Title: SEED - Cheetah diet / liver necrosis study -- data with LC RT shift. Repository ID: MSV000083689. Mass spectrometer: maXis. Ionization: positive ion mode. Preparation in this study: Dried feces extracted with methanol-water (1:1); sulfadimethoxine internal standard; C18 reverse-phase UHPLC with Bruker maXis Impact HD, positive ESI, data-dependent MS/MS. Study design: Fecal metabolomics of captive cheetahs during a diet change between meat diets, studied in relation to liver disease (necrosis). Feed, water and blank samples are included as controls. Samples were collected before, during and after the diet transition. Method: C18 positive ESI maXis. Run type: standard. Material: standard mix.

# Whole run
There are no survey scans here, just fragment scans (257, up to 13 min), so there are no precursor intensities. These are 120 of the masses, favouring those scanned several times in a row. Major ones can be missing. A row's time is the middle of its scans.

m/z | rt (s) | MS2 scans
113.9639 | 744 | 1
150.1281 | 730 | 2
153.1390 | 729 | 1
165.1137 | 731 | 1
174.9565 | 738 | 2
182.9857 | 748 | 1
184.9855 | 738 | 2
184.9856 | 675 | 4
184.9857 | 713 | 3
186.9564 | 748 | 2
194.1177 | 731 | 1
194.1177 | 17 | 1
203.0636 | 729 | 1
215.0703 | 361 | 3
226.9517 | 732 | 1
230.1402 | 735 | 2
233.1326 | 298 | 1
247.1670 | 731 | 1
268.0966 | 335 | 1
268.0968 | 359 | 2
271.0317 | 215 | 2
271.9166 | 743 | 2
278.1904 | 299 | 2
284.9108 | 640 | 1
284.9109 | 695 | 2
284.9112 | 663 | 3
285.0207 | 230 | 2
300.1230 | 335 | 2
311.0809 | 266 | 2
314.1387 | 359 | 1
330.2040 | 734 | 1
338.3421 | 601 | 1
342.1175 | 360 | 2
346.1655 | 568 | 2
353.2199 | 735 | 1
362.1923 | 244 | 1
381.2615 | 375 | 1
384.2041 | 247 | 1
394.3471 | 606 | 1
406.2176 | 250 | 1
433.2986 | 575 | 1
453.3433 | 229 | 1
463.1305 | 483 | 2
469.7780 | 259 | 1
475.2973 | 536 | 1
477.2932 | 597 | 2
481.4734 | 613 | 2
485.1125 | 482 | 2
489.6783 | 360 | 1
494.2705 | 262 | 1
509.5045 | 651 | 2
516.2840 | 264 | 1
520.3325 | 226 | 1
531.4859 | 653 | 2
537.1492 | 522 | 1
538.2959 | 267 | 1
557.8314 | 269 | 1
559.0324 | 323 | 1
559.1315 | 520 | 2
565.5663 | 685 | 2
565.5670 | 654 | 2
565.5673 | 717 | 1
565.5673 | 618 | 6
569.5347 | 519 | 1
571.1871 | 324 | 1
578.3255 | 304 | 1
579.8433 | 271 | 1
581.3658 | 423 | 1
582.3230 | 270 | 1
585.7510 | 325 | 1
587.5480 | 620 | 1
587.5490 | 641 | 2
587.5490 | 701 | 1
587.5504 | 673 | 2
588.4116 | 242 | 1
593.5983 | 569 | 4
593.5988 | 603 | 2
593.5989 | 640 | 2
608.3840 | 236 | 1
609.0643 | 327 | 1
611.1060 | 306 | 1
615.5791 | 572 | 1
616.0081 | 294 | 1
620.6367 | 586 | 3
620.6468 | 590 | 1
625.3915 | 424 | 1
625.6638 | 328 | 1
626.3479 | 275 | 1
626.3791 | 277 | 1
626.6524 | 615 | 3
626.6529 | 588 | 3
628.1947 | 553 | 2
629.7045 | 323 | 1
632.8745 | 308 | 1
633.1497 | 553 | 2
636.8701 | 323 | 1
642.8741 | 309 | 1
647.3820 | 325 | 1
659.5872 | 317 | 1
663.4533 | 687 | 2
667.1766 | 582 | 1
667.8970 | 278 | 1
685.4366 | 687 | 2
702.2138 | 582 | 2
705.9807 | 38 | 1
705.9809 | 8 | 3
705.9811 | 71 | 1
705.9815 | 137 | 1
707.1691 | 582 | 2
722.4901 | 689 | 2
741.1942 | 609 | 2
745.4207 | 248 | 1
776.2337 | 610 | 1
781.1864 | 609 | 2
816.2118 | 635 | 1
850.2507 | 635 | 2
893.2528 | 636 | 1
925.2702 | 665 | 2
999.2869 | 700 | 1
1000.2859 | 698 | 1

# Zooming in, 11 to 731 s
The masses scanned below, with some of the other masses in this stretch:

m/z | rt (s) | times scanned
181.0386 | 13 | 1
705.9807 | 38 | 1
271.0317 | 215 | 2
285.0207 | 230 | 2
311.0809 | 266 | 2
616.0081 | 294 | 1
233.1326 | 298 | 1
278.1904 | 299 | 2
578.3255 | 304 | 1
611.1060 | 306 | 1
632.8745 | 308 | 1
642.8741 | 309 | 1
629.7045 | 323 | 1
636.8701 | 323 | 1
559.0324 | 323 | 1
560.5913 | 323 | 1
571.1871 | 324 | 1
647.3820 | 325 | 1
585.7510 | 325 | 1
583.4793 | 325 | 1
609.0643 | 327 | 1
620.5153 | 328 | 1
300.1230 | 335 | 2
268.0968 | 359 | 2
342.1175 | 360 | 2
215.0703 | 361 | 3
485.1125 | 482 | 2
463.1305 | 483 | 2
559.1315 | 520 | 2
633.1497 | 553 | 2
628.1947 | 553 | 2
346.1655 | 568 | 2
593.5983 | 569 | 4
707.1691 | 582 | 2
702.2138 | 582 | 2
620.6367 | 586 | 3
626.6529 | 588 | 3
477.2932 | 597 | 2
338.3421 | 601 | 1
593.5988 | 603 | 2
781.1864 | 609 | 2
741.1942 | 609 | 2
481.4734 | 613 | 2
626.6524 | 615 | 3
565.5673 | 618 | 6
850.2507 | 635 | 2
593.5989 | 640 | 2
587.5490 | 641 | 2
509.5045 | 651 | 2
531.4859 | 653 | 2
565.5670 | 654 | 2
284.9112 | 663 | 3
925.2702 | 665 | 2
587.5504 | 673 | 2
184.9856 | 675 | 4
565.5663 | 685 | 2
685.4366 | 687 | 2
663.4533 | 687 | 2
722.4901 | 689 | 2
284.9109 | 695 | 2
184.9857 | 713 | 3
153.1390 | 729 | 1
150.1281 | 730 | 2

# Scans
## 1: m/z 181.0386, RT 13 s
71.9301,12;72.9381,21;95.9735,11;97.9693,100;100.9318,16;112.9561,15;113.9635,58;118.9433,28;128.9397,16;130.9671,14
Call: Likely inorganic or metal-containing ion. Confidence 0.80.

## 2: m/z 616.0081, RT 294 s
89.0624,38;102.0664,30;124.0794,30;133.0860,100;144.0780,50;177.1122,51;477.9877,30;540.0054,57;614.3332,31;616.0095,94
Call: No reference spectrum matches. No formula scored well. By mass alone: 133.0860 C6H13O3+.

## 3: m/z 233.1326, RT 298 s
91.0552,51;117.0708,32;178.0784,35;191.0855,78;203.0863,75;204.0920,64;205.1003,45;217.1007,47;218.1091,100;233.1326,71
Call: The ion is C18H17+. Confidence 1.00.
Annotated peaks:
- 233.1326 precursor
- 218.1091 C17H14+•
- 217.1007 C17H13+ (CH4 lost)
- 205.1003 C16H13+ (C2H4 lost)
- 203.0863 C16H11+ (C2H6 lost)
- 191.0855 C15H11+ (C3H6 lost)
- 178.0784 C14H10+•
- 117.0708 C9H9+ (C9H8 lost)
- 91.0552 C7H7+ (C11H10 lost)

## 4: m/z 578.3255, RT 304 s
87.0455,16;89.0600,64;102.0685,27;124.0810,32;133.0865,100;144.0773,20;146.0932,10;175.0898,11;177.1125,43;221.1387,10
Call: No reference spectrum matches. No formula scored well. By mass alone: 133.0865 C6H13O3+, 89.0600 C4H9O2+.

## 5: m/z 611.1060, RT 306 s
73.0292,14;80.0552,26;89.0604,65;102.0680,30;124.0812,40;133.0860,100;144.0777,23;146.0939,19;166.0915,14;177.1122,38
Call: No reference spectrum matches. No formula scored well. By mass alone: 133.0860 C6H13O3+, 89.0604 C4H9O2+, 73.0292 C3H5O2+.

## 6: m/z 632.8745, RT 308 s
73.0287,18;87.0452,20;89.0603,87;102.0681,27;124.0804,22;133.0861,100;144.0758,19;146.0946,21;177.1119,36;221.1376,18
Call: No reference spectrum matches. No formula scored well. By mass alone: 133.0861 C6H13O3+, 89.0603 C4H9O2+, 73.0287 C3H5O2+.

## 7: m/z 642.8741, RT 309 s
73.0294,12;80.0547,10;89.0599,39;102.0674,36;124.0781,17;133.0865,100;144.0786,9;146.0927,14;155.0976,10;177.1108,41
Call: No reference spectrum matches. No formula scored well. By mass alone: 133.0865 C6H13O3+, 89.0599 C4H9O2+.

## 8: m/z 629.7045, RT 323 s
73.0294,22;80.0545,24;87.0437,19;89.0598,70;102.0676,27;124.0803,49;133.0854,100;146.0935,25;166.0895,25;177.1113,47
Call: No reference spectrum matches. No formula scored well. By mass alone: 89.0598 C4H9O2+, 87.0437 C4H7O2+.

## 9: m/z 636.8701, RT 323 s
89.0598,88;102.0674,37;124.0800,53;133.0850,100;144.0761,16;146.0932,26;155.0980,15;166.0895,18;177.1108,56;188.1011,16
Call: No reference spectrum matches. No formula scored well. By mass alone: 144.0761 C5H10N3O2+, 89.0598 C4H9O2+.

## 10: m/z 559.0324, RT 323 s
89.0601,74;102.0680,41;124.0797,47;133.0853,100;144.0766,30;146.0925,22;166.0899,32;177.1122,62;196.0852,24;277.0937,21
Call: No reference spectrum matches. No formula scored well. By mass alone: 146.0925 C5H12N3O2+, 144.0766 C5H10N3O2+, 89.0601 C4H9O2+.

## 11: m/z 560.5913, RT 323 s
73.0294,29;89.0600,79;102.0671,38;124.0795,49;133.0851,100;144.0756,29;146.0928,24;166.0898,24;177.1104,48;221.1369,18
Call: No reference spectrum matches. No formula scored well. By mass alone: 89.0600 C4H9O2+.

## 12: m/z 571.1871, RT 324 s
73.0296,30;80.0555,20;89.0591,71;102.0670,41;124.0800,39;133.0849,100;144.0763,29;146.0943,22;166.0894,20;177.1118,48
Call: Formula C25H24F2N8O6 ([M+H]+), rings plus double bonds: 17. No structure assigned.
Annotated peaks:
- 144.0763 C5H10N3O2+
- 102.0670 C3H8N3O+

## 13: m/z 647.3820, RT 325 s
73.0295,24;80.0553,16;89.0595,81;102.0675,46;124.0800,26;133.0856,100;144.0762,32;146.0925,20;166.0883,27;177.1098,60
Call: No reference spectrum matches. No formula scored well. By mass alone: 146.0925 C5H12N3O2+, 144.0762 C5H10N3O2+, 89.0595 C4H9O2+.

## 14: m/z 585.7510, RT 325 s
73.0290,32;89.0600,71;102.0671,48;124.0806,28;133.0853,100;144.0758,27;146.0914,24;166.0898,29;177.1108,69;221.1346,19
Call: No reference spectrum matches. No formula scored well. By mass alone: 89.0600 C4H9O2+, 73.0290 C3H5O2+.

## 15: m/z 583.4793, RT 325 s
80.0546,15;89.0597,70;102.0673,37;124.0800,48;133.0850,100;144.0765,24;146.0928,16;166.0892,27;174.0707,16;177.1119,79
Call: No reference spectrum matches. No formula scored well. By mass alone: 144.0765 C5H10N3O2+, 89.0597 C4H9O2+.

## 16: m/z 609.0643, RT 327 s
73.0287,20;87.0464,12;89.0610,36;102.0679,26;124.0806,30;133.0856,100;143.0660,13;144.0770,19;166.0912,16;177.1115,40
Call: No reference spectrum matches. No formula scored well. By mass alone: 73.0287 C3H5O2+.

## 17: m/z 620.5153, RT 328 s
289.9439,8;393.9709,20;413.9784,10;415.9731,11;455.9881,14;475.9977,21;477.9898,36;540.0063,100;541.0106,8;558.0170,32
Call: Likely inorganic or metal-containing ion. Confidence 0.80.

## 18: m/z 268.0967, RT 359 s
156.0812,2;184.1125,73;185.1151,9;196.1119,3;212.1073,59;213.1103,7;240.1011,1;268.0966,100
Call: The ion is C16H14NO3+. Confidence 0.99. Class: Coumarins and derivatives. May be an in-source fragment.
Annotated peaks:
- 268.0966 precursor
- 212.1073 C14H14NO+ (C2O2 lost)
- 196.1119 C14H14N+ (C2O3 lost)
- 184.1125 C13H14N+ (C3O3 lost)

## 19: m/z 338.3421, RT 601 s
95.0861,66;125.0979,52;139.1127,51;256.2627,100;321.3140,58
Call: The ion is C22H44NO+. Confidence 0.97.
Ranked candidates for C22H43NO [M+H]+:
- N-cyclohexylhexadecanamide, CCCCCCCCCCCCCCCC(=O)NC1CCCCC1: 0.22
- not listed: 0.78
Annotated peaks:
- 321.3140 C22H41O+ (NH3 lost)
- 256.2627 C16H34NO+ (C6H10 lost)
- 139.1127 C9H15O+ (C13H29N lost)
- 95.0861 C7H11+

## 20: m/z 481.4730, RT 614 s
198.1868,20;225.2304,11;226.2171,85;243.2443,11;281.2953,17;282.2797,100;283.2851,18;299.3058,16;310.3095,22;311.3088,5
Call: Likely formula C30H60N2O2 ([M+H]+, ion C30H61N2O2+). Confidence 0.97.
Ranked candidates for C30H60N2O2 [M+H]+:
- CCCCCCCCCCCCCCCC(=O)NCCNC(=O)CCCCCCCCCCC (in silico): 0.18
- not listed: 0.82
Annotated peaks:
- 310.3095 C20H40NO+ (C10H21NO lost)
- 299.3058 C18H39N2O+ (C12H22O lost)
- 282.2797 C18H36NO+ (C12H25NO lost)
- 281.2953 C18H37N2+
- 243.2443 C14H31N2O+
- 226.2171 C14H28NO+

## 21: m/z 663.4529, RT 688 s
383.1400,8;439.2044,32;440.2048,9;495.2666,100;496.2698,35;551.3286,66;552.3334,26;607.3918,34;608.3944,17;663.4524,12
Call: [M+H]+, C42H63O4P, CC(C)(C)c1ccc(OP(=O)(Oc2ccc(C(C)(C)C)cc2C(C)(C)C)Oc2ccc(C(C)(C)C)cc2C(C)(C)C)c(C(C)(C)C)c1, Tris(2,4-di-tert-butylphenyl)phosphate [level 2].
Annotated peaks:
- 663.4524 precursor
- 607.3918 C38H56O4P+ (C4H8 lost)
- 551.3286 C34H48O4P+ (C8H16 lost)
- 495.2666 C30H40O4P+ (C12H24 lost)
- 439.2044 C26H32O4P+
- 383.1400 C22H24O4P+

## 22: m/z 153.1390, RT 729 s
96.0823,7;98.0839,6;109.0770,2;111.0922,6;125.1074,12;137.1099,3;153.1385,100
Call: The ion is C9H17N2+. Confidence 1.00.
Annotated peaks:
- 153.1385 precursor
- 125.1074 C7H13N2+ (C2H4 lost)
- 111.0922 C6H11N2+ (C3H6 lost)
- 109.0770 C6H9N2+ (C3H8 lost)

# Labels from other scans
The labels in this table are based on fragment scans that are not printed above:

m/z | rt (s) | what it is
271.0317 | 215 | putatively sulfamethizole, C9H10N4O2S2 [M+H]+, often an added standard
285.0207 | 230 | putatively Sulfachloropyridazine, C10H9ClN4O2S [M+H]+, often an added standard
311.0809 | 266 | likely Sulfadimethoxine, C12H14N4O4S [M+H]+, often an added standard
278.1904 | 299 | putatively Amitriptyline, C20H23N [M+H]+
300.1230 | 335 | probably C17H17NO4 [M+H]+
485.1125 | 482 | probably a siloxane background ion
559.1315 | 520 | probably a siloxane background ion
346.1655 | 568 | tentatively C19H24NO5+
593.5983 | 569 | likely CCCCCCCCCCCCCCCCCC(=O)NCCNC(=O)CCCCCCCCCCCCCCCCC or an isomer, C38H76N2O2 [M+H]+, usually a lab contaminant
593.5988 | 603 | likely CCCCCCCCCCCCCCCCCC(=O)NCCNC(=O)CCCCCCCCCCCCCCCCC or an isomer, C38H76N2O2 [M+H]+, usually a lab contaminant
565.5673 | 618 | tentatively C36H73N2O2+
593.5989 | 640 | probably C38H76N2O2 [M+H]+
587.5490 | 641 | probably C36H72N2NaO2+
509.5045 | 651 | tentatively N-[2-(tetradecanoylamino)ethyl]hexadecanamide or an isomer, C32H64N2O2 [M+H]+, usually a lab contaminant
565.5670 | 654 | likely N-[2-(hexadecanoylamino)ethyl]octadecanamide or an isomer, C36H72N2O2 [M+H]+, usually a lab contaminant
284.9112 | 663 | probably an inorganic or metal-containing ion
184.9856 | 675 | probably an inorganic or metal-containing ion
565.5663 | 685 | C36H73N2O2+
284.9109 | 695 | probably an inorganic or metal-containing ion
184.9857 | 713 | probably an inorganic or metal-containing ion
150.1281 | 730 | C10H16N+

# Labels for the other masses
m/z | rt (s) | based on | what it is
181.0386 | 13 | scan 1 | probably an inorganic or metal-containing ion
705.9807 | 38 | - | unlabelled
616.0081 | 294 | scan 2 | unlabelled
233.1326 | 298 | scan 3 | C18H17+
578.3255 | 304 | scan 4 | unlabelled
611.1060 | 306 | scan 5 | unlabelled
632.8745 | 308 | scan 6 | unlabelled
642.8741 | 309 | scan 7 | unlabelled
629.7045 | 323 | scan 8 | unlabelled
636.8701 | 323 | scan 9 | unlabelled
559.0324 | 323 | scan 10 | unlabelled
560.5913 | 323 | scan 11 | unlabelled
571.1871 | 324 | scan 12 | probably C25H24F2N8O6 [M+H]+
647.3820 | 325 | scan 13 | unlabelled
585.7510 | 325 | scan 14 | unlabelled
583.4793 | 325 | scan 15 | unlabelled
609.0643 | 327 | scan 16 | unlabelled
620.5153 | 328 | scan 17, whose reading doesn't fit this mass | unlabelled
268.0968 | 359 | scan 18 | C16H14NO3+
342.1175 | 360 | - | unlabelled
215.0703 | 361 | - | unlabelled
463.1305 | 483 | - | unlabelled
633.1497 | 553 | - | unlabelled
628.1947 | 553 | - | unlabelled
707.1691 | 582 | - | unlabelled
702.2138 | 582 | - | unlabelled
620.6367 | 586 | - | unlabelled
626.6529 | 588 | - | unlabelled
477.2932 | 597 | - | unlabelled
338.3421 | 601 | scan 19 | C22H44NO+
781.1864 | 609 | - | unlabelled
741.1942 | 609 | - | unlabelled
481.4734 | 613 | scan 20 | probably C30H60N2O2 [M+H]+
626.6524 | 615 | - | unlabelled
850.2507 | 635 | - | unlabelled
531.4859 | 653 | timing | probably [M+Na]+ of the molecule that gives 509.5045 (C32H64N2O2), usually a lab contaminant
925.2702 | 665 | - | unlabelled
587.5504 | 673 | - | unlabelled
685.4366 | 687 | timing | probably [M+Na]+ of the molecule that gives 663.4533 (putatively Tris(2,4-di-tert-butylphenyl)phosphate), usually a lab contaminant
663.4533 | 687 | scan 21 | putatively Tris(2,4-di-tert-butylphenyl)phosphate, C42H63O4P [M+H]+, usually a lab contaminant
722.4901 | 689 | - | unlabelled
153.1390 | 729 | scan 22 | C9H17N2+

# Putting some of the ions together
- At 651 s, 2 masses probably come from one molecule, tentatively N-[2-(tetradecanoylamino)ethyl]hexadecanamide or an isomer (C32H64N2O2), usually a lab contaminant: 509.5045 [M+H]+ and 531.4859 [M+Na]+.
- At 687 s, 2 masses probably come from one molecule, putatively Tris(2,4-di-tert-butylphenyl)phosphate (C42H63O4P), usually a lab contaminant: 663.4533 [M+H]+ and 685.4366 [M+Na]+.